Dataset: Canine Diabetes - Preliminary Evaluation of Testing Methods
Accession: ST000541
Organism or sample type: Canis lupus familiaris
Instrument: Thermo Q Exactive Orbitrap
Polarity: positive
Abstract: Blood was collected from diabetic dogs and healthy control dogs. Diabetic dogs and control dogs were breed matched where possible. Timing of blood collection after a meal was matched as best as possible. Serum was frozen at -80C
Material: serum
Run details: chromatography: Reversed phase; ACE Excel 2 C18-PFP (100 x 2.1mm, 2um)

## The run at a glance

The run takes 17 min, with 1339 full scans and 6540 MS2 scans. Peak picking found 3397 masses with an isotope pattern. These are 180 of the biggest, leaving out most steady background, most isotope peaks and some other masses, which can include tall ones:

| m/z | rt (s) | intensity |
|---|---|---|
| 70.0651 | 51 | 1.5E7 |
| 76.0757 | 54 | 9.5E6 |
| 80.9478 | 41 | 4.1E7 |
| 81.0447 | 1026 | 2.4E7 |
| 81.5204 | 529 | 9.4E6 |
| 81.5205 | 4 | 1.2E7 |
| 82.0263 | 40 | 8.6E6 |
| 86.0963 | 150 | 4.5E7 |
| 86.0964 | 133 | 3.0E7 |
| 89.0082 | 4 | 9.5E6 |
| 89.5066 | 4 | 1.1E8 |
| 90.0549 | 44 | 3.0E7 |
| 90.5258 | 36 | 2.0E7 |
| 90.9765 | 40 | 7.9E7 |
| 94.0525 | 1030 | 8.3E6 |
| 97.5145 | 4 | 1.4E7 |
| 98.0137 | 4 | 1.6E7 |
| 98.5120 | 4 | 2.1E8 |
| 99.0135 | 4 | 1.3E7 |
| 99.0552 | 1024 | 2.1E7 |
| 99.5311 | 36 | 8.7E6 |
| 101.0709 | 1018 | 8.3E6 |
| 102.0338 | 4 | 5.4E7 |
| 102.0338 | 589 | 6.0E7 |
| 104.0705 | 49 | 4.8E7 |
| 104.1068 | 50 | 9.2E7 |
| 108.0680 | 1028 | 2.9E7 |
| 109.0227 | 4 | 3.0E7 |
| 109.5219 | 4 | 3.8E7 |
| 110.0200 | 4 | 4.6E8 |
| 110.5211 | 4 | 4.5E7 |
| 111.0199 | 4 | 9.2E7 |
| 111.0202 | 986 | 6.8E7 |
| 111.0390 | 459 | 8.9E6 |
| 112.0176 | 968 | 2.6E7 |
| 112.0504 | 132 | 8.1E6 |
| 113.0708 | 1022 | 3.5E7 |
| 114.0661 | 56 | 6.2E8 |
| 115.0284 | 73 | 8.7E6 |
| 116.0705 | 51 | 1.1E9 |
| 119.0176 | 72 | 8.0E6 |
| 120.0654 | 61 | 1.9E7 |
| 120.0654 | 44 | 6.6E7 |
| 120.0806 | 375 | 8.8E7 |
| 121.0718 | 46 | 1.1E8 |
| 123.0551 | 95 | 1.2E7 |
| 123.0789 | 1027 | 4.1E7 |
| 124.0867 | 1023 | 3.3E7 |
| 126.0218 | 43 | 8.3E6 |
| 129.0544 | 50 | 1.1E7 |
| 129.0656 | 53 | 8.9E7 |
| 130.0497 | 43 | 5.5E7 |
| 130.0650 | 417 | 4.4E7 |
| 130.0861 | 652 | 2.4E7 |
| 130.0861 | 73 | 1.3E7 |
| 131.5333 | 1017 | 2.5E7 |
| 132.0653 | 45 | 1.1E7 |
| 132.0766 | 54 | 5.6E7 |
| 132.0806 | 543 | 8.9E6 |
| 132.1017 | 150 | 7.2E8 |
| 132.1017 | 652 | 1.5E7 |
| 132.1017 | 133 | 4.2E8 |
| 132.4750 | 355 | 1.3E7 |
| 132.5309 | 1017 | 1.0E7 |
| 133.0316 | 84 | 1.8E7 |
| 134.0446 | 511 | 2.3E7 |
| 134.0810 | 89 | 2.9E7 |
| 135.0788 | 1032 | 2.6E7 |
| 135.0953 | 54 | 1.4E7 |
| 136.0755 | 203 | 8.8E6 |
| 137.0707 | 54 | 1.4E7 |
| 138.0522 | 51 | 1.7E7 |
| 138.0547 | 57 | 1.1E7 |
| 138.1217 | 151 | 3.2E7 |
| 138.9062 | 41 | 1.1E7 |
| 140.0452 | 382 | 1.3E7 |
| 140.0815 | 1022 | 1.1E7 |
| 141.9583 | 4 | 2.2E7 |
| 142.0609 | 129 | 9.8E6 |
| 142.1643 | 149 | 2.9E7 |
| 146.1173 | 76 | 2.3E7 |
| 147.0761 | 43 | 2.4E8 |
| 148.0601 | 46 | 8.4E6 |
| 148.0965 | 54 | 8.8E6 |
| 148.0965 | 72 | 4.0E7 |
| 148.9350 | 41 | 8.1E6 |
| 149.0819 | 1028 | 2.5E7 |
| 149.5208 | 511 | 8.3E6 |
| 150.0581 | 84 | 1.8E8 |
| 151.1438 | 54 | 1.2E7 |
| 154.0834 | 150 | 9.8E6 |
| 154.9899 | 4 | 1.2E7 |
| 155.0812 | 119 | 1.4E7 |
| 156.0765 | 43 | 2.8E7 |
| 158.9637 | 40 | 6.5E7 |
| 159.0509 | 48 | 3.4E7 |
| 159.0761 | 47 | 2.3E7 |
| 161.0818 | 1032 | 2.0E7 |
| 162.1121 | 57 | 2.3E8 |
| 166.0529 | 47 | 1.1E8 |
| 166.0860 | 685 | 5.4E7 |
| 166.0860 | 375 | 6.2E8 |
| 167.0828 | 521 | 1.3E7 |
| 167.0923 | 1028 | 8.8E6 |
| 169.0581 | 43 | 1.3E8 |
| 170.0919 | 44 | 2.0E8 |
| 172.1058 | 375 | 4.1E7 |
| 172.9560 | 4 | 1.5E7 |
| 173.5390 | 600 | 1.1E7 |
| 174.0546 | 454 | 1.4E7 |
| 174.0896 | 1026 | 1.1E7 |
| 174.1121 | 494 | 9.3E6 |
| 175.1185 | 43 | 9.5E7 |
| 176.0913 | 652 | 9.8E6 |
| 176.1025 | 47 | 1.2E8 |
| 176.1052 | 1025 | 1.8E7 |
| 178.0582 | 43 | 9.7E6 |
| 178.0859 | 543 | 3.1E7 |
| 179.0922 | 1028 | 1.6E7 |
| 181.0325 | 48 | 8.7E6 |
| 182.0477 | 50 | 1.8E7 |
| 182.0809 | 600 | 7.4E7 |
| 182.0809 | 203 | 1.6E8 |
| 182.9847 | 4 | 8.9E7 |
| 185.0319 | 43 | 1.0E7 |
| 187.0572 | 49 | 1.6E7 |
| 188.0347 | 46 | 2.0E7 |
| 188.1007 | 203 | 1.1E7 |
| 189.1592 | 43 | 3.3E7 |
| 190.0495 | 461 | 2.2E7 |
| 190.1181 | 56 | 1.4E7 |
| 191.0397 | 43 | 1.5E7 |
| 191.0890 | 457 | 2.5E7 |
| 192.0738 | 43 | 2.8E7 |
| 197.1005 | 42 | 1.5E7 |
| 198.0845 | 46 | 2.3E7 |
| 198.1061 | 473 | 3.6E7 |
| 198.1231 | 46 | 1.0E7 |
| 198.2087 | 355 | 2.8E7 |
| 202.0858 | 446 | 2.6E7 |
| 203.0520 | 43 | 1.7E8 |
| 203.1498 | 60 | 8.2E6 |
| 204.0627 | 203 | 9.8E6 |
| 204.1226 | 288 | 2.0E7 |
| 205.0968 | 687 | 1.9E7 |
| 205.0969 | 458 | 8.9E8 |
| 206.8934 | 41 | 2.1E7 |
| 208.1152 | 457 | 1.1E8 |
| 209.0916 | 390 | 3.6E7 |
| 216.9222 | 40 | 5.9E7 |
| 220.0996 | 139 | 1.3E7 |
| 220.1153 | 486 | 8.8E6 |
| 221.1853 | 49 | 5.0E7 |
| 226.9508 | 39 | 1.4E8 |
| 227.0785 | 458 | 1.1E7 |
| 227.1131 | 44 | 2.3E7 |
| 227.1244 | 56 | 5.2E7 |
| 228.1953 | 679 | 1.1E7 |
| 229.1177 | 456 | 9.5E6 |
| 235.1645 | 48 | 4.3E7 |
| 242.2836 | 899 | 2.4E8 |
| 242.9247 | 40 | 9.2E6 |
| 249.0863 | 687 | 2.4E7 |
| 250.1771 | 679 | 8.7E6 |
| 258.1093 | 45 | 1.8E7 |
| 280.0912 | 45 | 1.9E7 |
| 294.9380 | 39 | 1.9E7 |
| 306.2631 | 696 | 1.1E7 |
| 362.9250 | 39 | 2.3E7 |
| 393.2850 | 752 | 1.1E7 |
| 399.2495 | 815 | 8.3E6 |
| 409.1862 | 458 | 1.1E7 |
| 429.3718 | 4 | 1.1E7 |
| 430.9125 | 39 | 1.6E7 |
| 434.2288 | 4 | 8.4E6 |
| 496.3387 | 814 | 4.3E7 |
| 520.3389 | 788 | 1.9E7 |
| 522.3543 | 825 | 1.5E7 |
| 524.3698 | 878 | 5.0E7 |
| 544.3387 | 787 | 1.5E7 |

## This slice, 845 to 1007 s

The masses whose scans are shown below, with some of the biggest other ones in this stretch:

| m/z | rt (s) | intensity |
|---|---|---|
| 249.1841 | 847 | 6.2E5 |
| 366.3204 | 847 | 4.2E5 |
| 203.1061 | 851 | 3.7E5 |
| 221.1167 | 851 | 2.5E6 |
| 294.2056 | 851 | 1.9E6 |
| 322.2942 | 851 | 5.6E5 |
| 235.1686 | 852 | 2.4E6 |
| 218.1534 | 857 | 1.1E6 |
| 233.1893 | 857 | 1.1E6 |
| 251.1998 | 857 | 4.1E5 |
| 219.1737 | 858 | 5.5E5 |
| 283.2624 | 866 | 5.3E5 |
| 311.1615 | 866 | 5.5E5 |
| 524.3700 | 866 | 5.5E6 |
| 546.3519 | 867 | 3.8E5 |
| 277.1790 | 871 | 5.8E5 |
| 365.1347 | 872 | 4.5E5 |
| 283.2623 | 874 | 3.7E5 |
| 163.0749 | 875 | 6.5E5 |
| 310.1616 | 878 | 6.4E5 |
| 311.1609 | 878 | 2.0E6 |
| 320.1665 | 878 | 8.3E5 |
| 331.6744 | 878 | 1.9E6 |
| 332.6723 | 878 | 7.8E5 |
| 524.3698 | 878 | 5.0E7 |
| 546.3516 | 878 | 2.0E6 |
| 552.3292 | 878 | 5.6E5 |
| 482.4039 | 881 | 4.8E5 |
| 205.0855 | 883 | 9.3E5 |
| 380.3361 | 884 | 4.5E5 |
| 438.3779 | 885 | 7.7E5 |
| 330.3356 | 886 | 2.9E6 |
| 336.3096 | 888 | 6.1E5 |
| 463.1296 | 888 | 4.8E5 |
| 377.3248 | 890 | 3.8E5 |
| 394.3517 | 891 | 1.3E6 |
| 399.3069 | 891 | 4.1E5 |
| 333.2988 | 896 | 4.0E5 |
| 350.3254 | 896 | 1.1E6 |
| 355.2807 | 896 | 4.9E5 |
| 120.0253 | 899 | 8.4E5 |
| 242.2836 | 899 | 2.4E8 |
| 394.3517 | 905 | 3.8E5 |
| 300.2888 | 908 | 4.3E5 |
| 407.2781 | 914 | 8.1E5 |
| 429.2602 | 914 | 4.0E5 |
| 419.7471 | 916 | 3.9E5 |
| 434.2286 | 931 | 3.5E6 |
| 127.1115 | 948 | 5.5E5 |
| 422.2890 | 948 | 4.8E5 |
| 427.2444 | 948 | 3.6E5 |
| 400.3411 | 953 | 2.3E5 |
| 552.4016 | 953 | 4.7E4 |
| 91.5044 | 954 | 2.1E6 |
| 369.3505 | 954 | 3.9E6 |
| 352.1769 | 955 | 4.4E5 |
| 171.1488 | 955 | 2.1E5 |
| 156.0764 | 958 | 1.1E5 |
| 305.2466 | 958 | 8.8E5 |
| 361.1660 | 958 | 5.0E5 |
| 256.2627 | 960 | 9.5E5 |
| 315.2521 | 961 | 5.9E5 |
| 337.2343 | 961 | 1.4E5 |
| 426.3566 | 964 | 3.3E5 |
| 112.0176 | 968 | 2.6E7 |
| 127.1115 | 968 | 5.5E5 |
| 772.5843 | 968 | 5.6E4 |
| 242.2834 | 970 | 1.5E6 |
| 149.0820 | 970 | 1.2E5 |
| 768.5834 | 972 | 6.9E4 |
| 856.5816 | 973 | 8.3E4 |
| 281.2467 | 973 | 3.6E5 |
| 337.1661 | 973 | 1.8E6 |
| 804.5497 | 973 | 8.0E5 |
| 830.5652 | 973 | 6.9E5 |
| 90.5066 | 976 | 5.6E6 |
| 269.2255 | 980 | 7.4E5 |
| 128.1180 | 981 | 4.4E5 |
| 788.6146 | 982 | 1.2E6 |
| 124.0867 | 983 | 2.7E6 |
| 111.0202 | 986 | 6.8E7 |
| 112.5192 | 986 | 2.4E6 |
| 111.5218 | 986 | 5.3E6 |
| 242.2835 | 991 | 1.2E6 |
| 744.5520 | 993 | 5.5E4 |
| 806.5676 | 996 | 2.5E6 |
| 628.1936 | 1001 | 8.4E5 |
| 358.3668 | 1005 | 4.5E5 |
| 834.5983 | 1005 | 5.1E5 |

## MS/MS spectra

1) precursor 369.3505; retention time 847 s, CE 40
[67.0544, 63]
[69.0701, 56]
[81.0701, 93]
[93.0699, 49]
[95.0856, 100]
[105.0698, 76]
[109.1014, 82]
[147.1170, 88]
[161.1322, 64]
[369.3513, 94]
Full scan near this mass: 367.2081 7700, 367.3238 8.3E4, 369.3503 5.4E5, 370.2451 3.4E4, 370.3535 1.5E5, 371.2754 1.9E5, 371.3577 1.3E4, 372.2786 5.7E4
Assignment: The ion is C27H45+. Class: Steroids and steroid derivatives.
Fragment ions:
369.3513 C27H45+ (precursor)
161.1322 C12H17+
147.1170 C11H15+
109.1014 C8H13+
105.0698 C8H9+
95.0856 C7H11+
93.0699 C7H9+
81.0701 C6H9+
69.0701 C5H9+
67.0544 C5H7+

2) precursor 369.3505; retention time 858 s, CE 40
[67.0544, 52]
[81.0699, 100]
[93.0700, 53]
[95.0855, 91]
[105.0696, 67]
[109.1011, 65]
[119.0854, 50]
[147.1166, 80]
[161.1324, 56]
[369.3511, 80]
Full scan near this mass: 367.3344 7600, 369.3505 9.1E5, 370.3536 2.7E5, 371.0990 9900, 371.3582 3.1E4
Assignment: The ion is C27H45+. Class: Steroids and steroid derivatives.
Fragment ions:
369.3511 C27H45+ (precursor)
161.1324 C12H17+
147.1166 C11H15+
119.0854 C9H11+
109.1011 C8H13+
105.0696 C8H9+
95.0855 C7H11+
93.0700 C7H9+
81.0699 C6H9+
67.0544 C5H7+

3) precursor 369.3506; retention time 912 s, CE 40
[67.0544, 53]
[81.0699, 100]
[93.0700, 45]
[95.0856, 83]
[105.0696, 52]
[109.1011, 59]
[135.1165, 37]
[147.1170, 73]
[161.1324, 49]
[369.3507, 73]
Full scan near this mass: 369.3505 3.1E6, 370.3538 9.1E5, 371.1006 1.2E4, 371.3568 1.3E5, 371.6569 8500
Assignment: The ion is C27H45+. Class: Steroids and steroid derivatives.
Fragment ions:
369.3507 C27H45+ (precursor)
161.1324 C12H17+
147.1170 C11H15+
135.1165 C10H15+
109.1011 C8H13+
105.0696 C8H9+
95.0856 C7H11+
93.0700 C7H9+
81.0699 C6H9+
67.0544 C5H7+

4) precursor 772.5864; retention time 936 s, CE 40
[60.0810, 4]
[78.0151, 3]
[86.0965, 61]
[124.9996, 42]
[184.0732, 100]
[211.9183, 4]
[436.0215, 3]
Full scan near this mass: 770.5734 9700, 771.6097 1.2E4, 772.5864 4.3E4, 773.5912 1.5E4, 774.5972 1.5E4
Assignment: The ion is C43H83NO8P+. Class: Glycerophospholipids.
Fragment ions:
184.0732 C5H15NO4P+
124.9996 C2H6O4P+
86.0965 C5H12N+

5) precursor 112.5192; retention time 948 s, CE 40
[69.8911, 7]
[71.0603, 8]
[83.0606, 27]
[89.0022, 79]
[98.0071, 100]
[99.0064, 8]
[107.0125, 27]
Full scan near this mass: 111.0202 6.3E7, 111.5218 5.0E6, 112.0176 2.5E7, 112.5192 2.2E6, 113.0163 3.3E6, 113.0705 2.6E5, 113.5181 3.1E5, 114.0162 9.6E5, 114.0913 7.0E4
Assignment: No formula scored well. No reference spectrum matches. The spectrum may be mixed.

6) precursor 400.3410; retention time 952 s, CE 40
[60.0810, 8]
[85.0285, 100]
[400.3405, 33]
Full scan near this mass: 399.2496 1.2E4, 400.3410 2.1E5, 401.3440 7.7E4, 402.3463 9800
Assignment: The ion is C23H46NO4+. Class: Fatty Acyls.
Fragment ions:
400.3405 C23H46NO4+ (precursor)
85.0285 C4H5O2+
60.0810 C3H10N+

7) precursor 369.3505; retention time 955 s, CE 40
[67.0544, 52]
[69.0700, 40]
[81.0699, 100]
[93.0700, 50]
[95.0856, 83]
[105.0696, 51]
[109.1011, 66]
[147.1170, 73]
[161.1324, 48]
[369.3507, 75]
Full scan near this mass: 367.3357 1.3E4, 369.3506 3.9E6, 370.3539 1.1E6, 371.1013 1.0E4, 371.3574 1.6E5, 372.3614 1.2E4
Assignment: The ion is C27H45+. Class: Steroids and steroid derivatives.
Fragment ions:
369.3507 C27H45+ (precursor)
161.1324 C12H17+
147.1170 C11H15+
109.1011 C8H13+
105.0696 C8H9+
95.0856 C7H11+
93.0700 C7H9+
81.0699 C6H9+
69.0700 C5H9+
67.0544 C5H7+

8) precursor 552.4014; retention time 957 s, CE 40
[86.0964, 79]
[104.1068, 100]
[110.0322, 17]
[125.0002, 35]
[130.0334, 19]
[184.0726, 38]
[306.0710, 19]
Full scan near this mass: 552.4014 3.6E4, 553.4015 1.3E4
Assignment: Level 3: LPC 20:0 | C28H58NO7P | [M+H]+.
Fragment ions:
184.0726 C5H15NO4P+
125.0002 C2H6O4P+
104.1068 C5H14NO+
86.0964 C5H12N+

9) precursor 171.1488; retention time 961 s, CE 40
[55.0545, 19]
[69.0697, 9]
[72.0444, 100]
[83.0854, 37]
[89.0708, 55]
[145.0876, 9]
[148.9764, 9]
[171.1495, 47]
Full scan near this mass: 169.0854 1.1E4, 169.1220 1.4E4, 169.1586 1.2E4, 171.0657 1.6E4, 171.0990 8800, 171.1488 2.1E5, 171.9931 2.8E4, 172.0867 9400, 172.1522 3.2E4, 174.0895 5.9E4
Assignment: C9H19N2O+; most likely C9H18N2O as [M+H]+. No structure assigned.
Fragment ions:
171.1495 C9H19N2O+ (precursor)
89.0708 C3H9N2O+ loss of C6H10
83.0854 C6H11+ loss of C3H8N2O
72.0444 C3H6NO+ loss of C6H13N
69.0697 C5H9+
55.0545 C4H7+
Possible structures for C9H18N2O [M+H]+ (probability):
3-Cyclohexyl-1,1-dimethylurea, CN(C)C(=O)NC1CCCCC1, p=0.28
something else, p=0.72

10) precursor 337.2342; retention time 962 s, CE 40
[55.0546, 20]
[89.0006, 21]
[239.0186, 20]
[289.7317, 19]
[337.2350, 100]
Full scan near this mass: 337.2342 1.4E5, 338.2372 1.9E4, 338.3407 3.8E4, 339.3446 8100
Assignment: Likely Dibutyl sebacate, CCCCOC(=O)CCCCCCCCC(=O)OCCCC (C18H34O4, [M+Na]+). Class: Fatty Acyls. This ion alone may not settle the call.
Fragment ions:
337.2350 C18H34NaO4+ (precursor)
55.0546 C4H7+

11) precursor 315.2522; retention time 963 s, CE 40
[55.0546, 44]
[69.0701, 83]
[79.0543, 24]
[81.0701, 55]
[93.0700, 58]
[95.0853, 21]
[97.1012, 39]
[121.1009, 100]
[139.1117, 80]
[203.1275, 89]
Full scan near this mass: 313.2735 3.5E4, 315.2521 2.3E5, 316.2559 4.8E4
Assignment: Elutes with scan 10, and the two masses fit one molecule, C18H34O4, as [M+Na]+ there and [M+H]+ here. Level 2: Dibutyl sebacate | C18H34O4 | [M+H]+ | CCCCOC(=O)CCCCCCCCC(=O)OCCCC A positional isomer or stereoisomer could give the same spectrum. Compound class: Fatty Acyls.
Fragment ions:
203.1275 C10H19O4+
139.1117 C9H15O+
121.1009 C9H13+
97.1012 C7H13+
95.0853 C7H11+
93.0700 C7H9+
81.0701 C6H9+
79.0543 C6H7+
69.0701 C5H9+
55.0546 C4H7+

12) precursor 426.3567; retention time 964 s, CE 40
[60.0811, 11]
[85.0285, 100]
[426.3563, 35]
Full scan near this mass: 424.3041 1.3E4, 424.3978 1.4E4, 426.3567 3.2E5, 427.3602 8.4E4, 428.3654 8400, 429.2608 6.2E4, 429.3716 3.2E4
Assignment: The ion is C25H48NO4+. Class: Fatty Acyls.
Fragment ions:
426.3563 C25H48NO4+ (precursor)
85.0285 C4H5O2+
60.0811 C3H10N+

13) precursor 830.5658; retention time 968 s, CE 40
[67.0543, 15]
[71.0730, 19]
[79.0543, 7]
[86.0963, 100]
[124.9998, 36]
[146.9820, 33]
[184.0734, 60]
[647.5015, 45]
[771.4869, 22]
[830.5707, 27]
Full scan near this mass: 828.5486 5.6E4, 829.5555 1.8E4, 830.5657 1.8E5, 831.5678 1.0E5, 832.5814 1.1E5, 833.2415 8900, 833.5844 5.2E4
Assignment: C46H82NNaO8P+; most likely C46H82NO8P as [M+Na]+. No structure assigned. Class: Glycerophospholipids.
Fragment ions:
830.5707 C46H82NNaO8P+ (precursor)
146.9820 C2H5NaO4P+
86.0963 C5H12N+
79.0543 C6H7+
67.0543 C5H7+

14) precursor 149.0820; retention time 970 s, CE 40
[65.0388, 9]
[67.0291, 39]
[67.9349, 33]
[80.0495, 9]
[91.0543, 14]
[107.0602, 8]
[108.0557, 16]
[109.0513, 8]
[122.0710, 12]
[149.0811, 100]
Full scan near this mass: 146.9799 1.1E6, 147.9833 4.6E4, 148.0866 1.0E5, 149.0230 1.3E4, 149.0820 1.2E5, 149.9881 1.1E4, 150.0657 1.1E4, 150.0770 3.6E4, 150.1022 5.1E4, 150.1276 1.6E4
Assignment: The ion is C7H9N4+.
Fragment ions:
149.0811 C7H9N4+ (precursor)
122.0710 C6H8N3+ loss of HCN
109.0513 C4H5N4+ loss of C3H4
108.0557 C5H6N3+ loss of C2H3N
107.0602 C6H7N2+ loss of CH2N2
80.0495 C5H6N+ loss of C2H3N3
67.0291 C3H3N2+ loss of C4H6N2
65.0388 C5H5+ loss of C2H4N4

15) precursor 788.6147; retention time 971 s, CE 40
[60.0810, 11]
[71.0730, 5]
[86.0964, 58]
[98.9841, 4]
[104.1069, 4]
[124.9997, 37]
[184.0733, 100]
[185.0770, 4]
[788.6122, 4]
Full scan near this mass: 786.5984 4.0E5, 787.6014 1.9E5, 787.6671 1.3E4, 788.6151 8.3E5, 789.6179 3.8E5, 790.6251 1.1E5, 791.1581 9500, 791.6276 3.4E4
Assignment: phosphatidylcholine; PC 36:1; C44H86NO8P; [M+H]+.
Fragment ions:
788.6122 C44H87NO8P+ (precursor)
184.0733 C5H15NO4P+
124.9997 C2H6O4P+
98.9841 H4O4P+
86.0964 C5H12N+
60.0810 C3H10N+

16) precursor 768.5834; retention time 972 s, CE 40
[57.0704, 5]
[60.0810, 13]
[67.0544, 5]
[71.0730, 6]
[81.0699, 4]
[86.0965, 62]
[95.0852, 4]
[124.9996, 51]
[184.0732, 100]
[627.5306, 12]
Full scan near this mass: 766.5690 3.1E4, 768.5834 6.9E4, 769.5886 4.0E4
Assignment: No formula scored well. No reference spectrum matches.

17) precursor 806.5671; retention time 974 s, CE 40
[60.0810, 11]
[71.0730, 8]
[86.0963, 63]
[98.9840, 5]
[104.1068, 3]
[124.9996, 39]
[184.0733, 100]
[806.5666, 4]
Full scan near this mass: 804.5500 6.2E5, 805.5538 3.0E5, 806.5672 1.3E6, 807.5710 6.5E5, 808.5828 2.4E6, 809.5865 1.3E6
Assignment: Lipid PC 38:6 (C46H80NO8P, [M+H]+); chains and positions are not fixed.
Fragment ions:
806.5666 C46H81NO8P+ (precursor)
184.0733 C5H15NO4P+
124.9996 C2H6O4P+
98.9840 H4O4P+
86.0963 C5H12N+
60.0810 C3H10N+

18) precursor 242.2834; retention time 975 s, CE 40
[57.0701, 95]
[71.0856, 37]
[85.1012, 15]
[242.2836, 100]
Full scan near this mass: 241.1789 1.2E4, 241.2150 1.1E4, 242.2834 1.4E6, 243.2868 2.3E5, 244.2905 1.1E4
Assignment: The ion is C16H36N+. Class: Organonitrogen compounds.
Fragment ions:
242.2836 C16H36N+ (precursor)
85.1012 C6H13+
71.0856 C5H11+
57.0701 C4H9+

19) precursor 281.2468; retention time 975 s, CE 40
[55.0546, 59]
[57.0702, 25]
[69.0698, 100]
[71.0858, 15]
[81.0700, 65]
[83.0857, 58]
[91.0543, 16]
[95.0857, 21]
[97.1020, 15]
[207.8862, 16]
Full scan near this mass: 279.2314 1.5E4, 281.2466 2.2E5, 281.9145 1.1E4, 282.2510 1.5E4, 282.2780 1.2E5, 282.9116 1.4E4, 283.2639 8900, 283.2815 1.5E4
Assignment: The ion is C18H33O2+. Class: Fatty Acyls.
Fragment ions:
97.1020 C7H13+
95.0857 C7H11+
91.0543 C7H7+
83.0857 C6H11+
81.0700 C6H9+
71.0858 C5H11+
69.0698 C5H9+
57.0702 C4H9+
55.0546 C4H7+

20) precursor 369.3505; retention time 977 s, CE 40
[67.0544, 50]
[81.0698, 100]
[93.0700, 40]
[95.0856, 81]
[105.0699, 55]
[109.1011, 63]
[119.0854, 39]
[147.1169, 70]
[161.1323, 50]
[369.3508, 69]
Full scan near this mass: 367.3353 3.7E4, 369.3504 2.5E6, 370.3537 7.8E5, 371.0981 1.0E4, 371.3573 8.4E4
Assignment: The ion is C27H45+. Class: Steroids and steroid derivatives.
Fragment ions:
369.3508 C27H45+ (precursor)
161.1323 C12H17+
147.1169 C11H15+
119.0854 C9H11+
109.1011 C8H13+
105.0699 C8H9+
95.0856 C7H11+
93.0700 C7H9+
81.0698 C6H9+
67.0544 C5H7+

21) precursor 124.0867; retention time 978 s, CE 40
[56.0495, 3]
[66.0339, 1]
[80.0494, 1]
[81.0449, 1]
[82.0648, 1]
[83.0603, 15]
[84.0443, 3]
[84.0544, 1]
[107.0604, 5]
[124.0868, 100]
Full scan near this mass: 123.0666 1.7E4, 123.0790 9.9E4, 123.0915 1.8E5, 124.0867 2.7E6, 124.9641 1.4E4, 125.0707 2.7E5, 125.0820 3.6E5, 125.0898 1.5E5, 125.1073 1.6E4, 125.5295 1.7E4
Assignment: The ion is C6H10N3+.
Fragment ions:
124.0868 C6H10N3+ (precursor)
107.0604 C6H7N2+ loss of NH3
83.0603 C4H7N2+ loss of C2H3N
82.0648 C5H8N+ loss of CH2N2
81.0449 C4H5N2+ loss of C2H5N
66.0339 C4H4N+ loss of C2H6N2
56.0495 C3H6N+ loss of C3H4N2

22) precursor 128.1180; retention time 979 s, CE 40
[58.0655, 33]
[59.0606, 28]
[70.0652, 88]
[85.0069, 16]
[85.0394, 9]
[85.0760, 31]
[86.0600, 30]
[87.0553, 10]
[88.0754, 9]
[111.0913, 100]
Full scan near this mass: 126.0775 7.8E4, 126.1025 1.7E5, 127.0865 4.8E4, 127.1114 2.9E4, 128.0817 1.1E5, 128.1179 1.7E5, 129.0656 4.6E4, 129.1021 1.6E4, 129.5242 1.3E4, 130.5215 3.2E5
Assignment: C6H14N3+; most likely C6H13N3 as [M+H]+. No structure assigned.
Fragment ions:
111.0913 C6H11N2+ loss of NH3
85.0760 C4H9N2+ loss of C2H5N
70.0652 C4H8N+ loss of C2H6N2
59.0606 C2H7N2+ loss of C4H7N
58.0655 C3H8N+ loss of C3H6N2
Possible structures for C6H13N3 [M+H]+ (probability):
2-(2-methyl-4,5-dihydroimidazol-1-yl)ethanamine, CC1=NCCN1CCN, p=0.23
(2-methyl-1,4,5,6-tetrahydropyrimidin-6-yl)methanamine, CC1=NCCC(CN)N1, p=0.06
2,6-dimethyl-1,4,5,6-tetrahydropyrimidin-4-amine, CC1=NC(N)CC(C)N1, p=0.04
something else, p=0.67

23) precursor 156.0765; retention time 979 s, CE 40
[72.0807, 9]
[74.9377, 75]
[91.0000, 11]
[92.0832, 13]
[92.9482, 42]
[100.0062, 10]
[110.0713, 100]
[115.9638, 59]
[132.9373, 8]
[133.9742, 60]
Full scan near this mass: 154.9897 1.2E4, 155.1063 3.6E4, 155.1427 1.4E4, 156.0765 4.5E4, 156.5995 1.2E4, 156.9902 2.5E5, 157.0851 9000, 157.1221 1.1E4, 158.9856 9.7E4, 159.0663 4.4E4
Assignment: Tentatively histidine, NC(Cc1c[nH]cn1)C(=O)O or a related isomer (C6H9N3O2, [M+H]+). Much of the strong signal is not assigned to this ion.

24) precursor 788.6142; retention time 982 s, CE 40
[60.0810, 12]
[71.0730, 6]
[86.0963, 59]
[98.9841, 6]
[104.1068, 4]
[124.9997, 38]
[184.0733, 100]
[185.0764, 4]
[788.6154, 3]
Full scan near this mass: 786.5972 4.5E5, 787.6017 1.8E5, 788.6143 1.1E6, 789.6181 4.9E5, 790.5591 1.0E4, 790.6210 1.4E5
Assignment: Fragments are those of a phosphatidylcholine. Mass fits PC 36:1, C44H86NO8P, as [M+H]+.
Fragment ions:
788.6154 C44H87NO8P+ (precursor)
184.0733 C5H15NO4P+
124.9997 C2H6O4P+
98.9841 H4O4P+
86.0963 C5H12N+
60.0810 C3H10N+

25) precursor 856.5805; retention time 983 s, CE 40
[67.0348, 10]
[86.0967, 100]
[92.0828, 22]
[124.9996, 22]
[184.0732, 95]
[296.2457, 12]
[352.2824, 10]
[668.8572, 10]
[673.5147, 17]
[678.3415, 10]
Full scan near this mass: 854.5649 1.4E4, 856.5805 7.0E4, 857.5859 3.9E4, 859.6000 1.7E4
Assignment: The ion is C48H84NNaO8P+. Class: Glycerophospholipids. This ion alone may not settle the call.
Fragment ions:
352.2824 C19H39NNaO3+
86.0967 C5H12N+

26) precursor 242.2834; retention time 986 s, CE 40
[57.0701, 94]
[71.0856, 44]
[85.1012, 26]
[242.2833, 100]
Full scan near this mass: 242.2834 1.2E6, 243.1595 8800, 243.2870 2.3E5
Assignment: The ion is C16H36N+. Class: Organonitrogen compounds.
Fragment ions:
242.2833 C16H36N+ (precursor)
85.1012 C6H13+
71.0856 C5H11+
57.0701 C4H9+

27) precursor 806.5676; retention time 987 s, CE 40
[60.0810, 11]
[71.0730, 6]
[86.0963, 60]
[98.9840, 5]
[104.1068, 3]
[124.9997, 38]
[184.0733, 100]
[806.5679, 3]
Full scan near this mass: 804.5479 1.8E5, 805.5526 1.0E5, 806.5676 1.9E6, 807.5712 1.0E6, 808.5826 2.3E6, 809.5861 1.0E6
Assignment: Lipid: PC 38:6 (C46H80NO8P, [M+H]+).
Fragment ions:
806.5679 C46H81NO8P+ (precursor)
184.0733 C5H15NO4P+
124.9997 C2H6O4P+
98.9840 H4O4P+
86.0963 C5H12N+
60.0810 C3H10N+

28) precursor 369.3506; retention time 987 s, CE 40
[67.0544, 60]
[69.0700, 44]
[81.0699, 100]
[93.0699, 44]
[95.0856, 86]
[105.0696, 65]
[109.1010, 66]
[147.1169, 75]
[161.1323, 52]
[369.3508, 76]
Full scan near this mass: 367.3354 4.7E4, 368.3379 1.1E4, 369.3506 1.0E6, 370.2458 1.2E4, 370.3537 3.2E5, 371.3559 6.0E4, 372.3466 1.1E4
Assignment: The ion is C27H45+. Class: Steroids and steroid derivatives.
Fragment ions:
369.3508 C27H45+ (precursor)
161.1323 C12H17+
147.1169 C11H15+
109.1010 C8H13+
105.0696 C8H9+
95.0856 C7H11+
93.0699 C7H9+
81.0699 C6H9+
69.0700 C5H9+
67.0544 C5H7+

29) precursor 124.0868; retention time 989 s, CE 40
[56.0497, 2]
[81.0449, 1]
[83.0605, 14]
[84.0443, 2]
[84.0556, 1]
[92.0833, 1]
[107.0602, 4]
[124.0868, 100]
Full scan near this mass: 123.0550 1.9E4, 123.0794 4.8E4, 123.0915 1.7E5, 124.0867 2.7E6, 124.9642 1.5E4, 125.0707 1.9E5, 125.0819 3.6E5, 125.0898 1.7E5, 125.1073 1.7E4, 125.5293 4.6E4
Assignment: The ion is C6H10N3+.
Fragment ions:
124.0868 C6H10N3+ (precursor)
107.0602 C6H7N2+ loss of NH3
84.0556 C3H6N3+ loss of C3H4
83.0605 C4H7N2+ loss of C2H3N
81.0449 C4H5N2+ loss of C2H5N
56.0497 C3H6N+ loss of C3H4N2

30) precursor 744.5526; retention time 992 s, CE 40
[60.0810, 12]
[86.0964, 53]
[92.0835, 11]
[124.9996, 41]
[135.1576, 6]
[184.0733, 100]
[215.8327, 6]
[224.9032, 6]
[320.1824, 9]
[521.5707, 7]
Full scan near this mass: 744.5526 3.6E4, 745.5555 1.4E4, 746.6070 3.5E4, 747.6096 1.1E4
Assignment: C41H79NO8P+; most likely C41H78NO8P as [M+H]+. No structure assigned. Class: Glycerophospholipids.
Fragment ions:
184.0733 C5H15NO4P+
124.9996 C2H6O4P+
86.0964 C5H12N+
60.0810 C3H10N+

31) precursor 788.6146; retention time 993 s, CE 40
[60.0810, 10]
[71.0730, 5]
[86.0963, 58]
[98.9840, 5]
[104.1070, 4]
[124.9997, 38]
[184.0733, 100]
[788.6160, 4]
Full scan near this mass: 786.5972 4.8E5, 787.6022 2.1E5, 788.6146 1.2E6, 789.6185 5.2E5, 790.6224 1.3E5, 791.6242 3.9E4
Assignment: Fragments are those of a phosphatidylcholine. Mass fits PC 36:1, C44H86NO8P, as [M+H]+.
Fragment ions:
788.6160 C44H87NO8P+ (precursor)
184.0733 C5H15NO4P+
124.9997 C2H6O4P+
98.9840 H4O4P+
86.0963 C5H12N+
60.0810 C3H10N+

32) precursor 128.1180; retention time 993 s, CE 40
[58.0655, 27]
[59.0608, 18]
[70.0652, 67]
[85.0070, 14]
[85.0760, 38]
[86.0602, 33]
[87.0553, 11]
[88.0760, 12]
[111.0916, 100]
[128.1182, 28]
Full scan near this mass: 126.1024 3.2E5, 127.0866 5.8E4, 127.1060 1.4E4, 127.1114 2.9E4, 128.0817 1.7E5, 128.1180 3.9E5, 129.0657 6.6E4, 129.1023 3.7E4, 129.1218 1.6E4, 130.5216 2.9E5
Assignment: C6H14N3+; most likely C6H13N3 as [M+H]+. No structure assigned.
Fragment ions:
128.1182 C6H14N3+ (precursor)
111.0916 C6H11N2+ loss of NH3
85.0760 C4H9N2+ loss of C2H5N
70.0652 C4H8N+ loss of C2H6N2
59.0608 C2H7N2+ loss of C4H7N
58.0655 C3H8N+ loss of C3H6N2
Possible structures for C6H13N3 [M+H]+ (probability):
2-(2-methyl-4,5-dihydroimidazol-1-yl)ethanamine, CC1=NCCN1CCN, p=0.23
(2-methyl-1,4,5,6-tetrahydropyrimidin-6-yl)methanamine, CC1=NCCC(CN)N1, p=0.06
2,6-dimethyl-1,4,5,6-tetrahydropyrimidin-4-amine, CC1=NC(N)CC(C)N1, p=0.04
something else, p=0.67

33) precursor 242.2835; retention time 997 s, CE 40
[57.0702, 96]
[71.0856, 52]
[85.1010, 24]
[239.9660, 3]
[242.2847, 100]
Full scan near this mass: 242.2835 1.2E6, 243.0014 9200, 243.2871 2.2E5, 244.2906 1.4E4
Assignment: The ion is C16H36N+. Class: Organonitrogen compounds.
Fragment ions:
242.2847 C16H36N+ (precursor)
85.1010 C6H13+
71.0856 C5H11+
57.0702 C4H9+

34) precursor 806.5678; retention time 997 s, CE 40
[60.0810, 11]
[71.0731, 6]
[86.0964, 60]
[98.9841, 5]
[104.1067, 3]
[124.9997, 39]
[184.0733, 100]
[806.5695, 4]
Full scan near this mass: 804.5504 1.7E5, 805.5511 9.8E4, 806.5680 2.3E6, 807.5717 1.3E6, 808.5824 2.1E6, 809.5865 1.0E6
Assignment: [M+H]+ of PC 38:6, C46H80NO8P (rule-based lipid annotation).
Fragment ions:
806.5695 C46H81NO8P+ (precursor)
184.0733 C5H15NO4P+
124.9997 C2H6O4P+
98.9841 H4O4P+
86.0964 C5H12N+
60.0810 C3H10N+

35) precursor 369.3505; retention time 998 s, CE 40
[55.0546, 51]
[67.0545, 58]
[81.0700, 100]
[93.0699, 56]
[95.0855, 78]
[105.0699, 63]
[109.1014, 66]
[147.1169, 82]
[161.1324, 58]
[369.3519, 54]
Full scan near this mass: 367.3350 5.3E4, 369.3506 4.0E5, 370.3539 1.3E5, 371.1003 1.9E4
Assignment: The ion is C27H45+. Class: Steroids and steroid derivatives.
Fragment ions:
369.3519 C27H45+ (precursor)
161.1324 C12H17+
147.1169 C11H15+
109.1014 C8H13+
105.0699 C8H9+
95.0855 C7H11+
93.0699 C7H9+
81.0700 C6H9+
67.0545 C5H7+
55.0546 C4H7+

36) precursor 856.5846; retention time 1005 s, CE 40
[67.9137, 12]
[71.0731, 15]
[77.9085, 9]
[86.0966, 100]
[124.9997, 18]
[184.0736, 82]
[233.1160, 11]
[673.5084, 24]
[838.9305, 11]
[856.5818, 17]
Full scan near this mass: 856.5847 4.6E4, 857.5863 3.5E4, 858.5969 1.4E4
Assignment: Lipid PC 42:9 (C50H82NO8P, [M+H]+); chains and positions are not fixed.
Fragment ions:
856.5818 C50H83NO8P+ (precursor)
184.0736 C5H15NO4P+
124.9997 C2H6O4P+
86.0966 C5H12N+

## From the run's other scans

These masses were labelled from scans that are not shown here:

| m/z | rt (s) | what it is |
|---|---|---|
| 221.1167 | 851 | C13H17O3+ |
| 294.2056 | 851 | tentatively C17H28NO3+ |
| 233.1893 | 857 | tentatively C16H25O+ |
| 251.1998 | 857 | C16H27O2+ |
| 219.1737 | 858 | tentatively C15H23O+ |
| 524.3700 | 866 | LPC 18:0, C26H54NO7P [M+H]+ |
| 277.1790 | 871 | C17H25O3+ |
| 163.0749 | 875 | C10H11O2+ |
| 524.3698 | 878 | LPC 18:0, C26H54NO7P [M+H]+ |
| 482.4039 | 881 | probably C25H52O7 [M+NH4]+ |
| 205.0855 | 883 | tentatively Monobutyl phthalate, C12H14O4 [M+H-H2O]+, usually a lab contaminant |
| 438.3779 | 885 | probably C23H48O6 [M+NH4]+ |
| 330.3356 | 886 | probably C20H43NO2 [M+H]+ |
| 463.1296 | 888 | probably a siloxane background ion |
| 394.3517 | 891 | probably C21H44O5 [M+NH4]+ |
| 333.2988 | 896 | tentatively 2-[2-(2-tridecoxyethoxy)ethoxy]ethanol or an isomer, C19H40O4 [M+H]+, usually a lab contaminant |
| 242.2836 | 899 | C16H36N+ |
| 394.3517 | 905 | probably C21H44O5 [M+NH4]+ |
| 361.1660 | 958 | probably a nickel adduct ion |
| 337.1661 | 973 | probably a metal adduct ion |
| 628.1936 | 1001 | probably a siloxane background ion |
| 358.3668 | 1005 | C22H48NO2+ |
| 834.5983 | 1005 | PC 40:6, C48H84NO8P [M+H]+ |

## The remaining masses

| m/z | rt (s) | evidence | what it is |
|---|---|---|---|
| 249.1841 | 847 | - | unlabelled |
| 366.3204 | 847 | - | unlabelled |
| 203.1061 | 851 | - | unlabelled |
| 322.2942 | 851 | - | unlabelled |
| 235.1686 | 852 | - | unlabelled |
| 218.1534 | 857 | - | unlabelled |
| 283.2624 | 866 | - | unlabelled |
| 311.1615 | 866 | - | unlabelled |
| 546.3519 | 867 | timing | probably [M+Na]+ of the molecule that gives 524.3700 (LPC 18:0) |
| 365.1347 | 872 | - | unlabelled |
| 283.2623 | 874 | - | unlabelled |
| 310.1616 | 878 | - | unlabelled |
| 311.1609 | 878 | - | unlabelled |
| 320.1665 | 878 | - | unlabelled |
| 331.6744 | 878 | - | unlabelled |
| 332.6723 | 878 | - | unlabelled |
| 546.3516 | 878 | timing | probably [M+Na]+ of the molecule that gives 524.3698 (LPC 18:0) |
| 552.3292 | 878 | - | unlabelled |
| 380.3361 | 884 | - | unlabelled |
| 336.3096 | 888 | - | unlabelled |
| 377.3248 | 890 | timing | probably [M+H]+ of the molecule that gives 394.3517 (C21H44O5) |
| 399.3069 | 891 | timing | probably [M+Na]+ of the molecule that gives 394.3517 (C21H44O5) |
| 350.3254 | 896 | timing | probably [M+NH4]+ of the molecule that gives 333.2988 (tentatively 2-[2-(2-tridecoxyethoxy)ethoxy]ethanol or an isomer), usually a lab contaminant |
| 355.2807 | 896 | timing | probably [M+Na]+ of the molecule that gives 333.2988 (tentatively 2-[2-(2-tridecoxyethoxy)ethoxy]ethanol or an isomer), usually a lab contaminant |
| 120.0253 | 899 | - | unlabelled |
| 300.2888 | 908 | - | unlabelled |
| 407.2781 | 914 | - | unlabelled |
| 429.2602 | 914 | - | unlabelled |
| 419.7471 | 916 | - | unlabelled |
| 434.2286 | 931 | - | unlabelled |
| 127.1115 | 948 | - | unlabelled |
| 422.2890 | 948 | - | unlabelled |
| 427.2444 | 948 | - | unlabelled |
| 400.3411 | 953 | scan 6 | C23H46NO4+ |
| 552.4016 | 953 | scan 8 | LPC 20:0, C28H58NO7P [M+H]+ |
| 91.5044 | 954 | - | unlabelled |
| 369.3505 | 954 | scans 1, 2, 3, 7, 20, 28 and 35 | C27H45+ |
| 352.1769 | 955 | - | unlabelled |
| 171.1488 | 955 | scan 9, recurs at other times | probably C9H18N2O [M+H]+ (perhaps background, or a peak's tail) |
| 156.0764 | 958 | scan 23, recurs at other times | tentatively histidine or an isomer, C6H9N3O2 [M+H]+ (the spectrum may be mixed) (perhaps background, or a peak's tail) |
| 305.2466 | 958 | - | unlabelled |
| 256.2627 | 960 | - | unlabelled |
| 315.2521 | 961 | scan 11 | putatively Dibutyl sebacate, C18H34O4 [M+H]+, usually a lab contaminant |
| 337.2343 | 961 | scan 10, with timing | probably [M+Na]+ of the molecule that gives 315.2521 (putatively Dibutyl sebacate), usually a lab contaminant |
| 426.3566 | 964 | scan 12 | C25H48NO4+ |
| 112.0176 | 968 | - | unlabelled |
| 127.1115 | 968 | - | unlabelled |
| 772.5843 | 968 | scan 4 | C43H83NO8P+ |
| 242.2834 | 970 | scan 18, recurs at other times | C16H36N+ (perhaps background, or a peak's tail) |
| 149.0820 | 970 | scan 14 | C7H9N4+ |
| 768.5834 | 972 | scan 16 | unlabelled |
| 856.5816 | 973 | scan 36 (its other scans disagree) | PC 42:9, C50H82NO8P [M+H]+ |
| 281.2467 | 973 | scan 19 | C18H33O2+ |
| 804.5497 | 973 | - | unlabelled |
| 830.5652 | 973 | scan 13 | probably C46H82NO8P [M+Na]+ |
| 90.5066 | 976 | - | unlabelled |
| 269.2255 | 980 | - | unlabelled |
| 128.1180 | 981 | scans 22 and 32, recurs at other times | probably C6H13N3 [M+H]+ (perhaps background, or a peak's tail) |
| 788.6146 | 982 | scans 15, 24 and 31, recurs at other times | PC 36:1, C44H86NO8P [M+H]+ (perhaps background, or a peak's tail) |
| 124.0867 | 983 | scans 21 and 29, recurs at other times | C6H10N3+ (perhaps background, or a peak's tail) |
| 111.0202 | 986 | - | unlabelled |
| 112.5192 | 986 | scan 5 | unlabelled |
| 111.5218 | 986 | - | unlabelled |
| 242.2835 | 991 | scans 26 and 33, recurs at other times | C16H36N+ (perhaps background, or a peak's tail) |
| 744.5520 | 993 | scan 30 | probably C41H78NO8P [M+H]+ |
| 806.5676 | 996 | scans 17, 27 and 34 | PC 38:6, C46H80NO8P [M+H]+ |

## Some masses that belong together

- At 866 s, 2 masses probably come from one molecule, LPC 18:0 (C26H54NO7P): 524.3700 [M+H]+ and 546.3519 [M+Na]+.
- At 878 s, 2 masses probably come from one molecule, LPC 18:0 (C26H54NO7P): 524.3698 [M+H]+ and 546.3516 [M+Na]+.
- At 891 s, 3 masses probably come from one molecule, C21H44O5: 394.3517 [M+NH4]+, 377.3248 [M+H]+ and 399.3069 [M+Na]+.
- At 896 s, 3 masses probably come from one molecule, tentatively 2-[2-(2-tridecoxyethoxy)ethoxy]ethanol or an isomer (C19H40O4), usually a lab contaminant: 333.2988 [M+H]+, 355.2807 [M+Na]+ and 350.3254 [M+NH4]+.
- At 961 s, 2 masses probably come from one molecule, putatively Dibutyl sebacate (C18H34O4), usually a lab contaminant: 315.2521 [M+H]+ and 337.2343 [M+Na]+.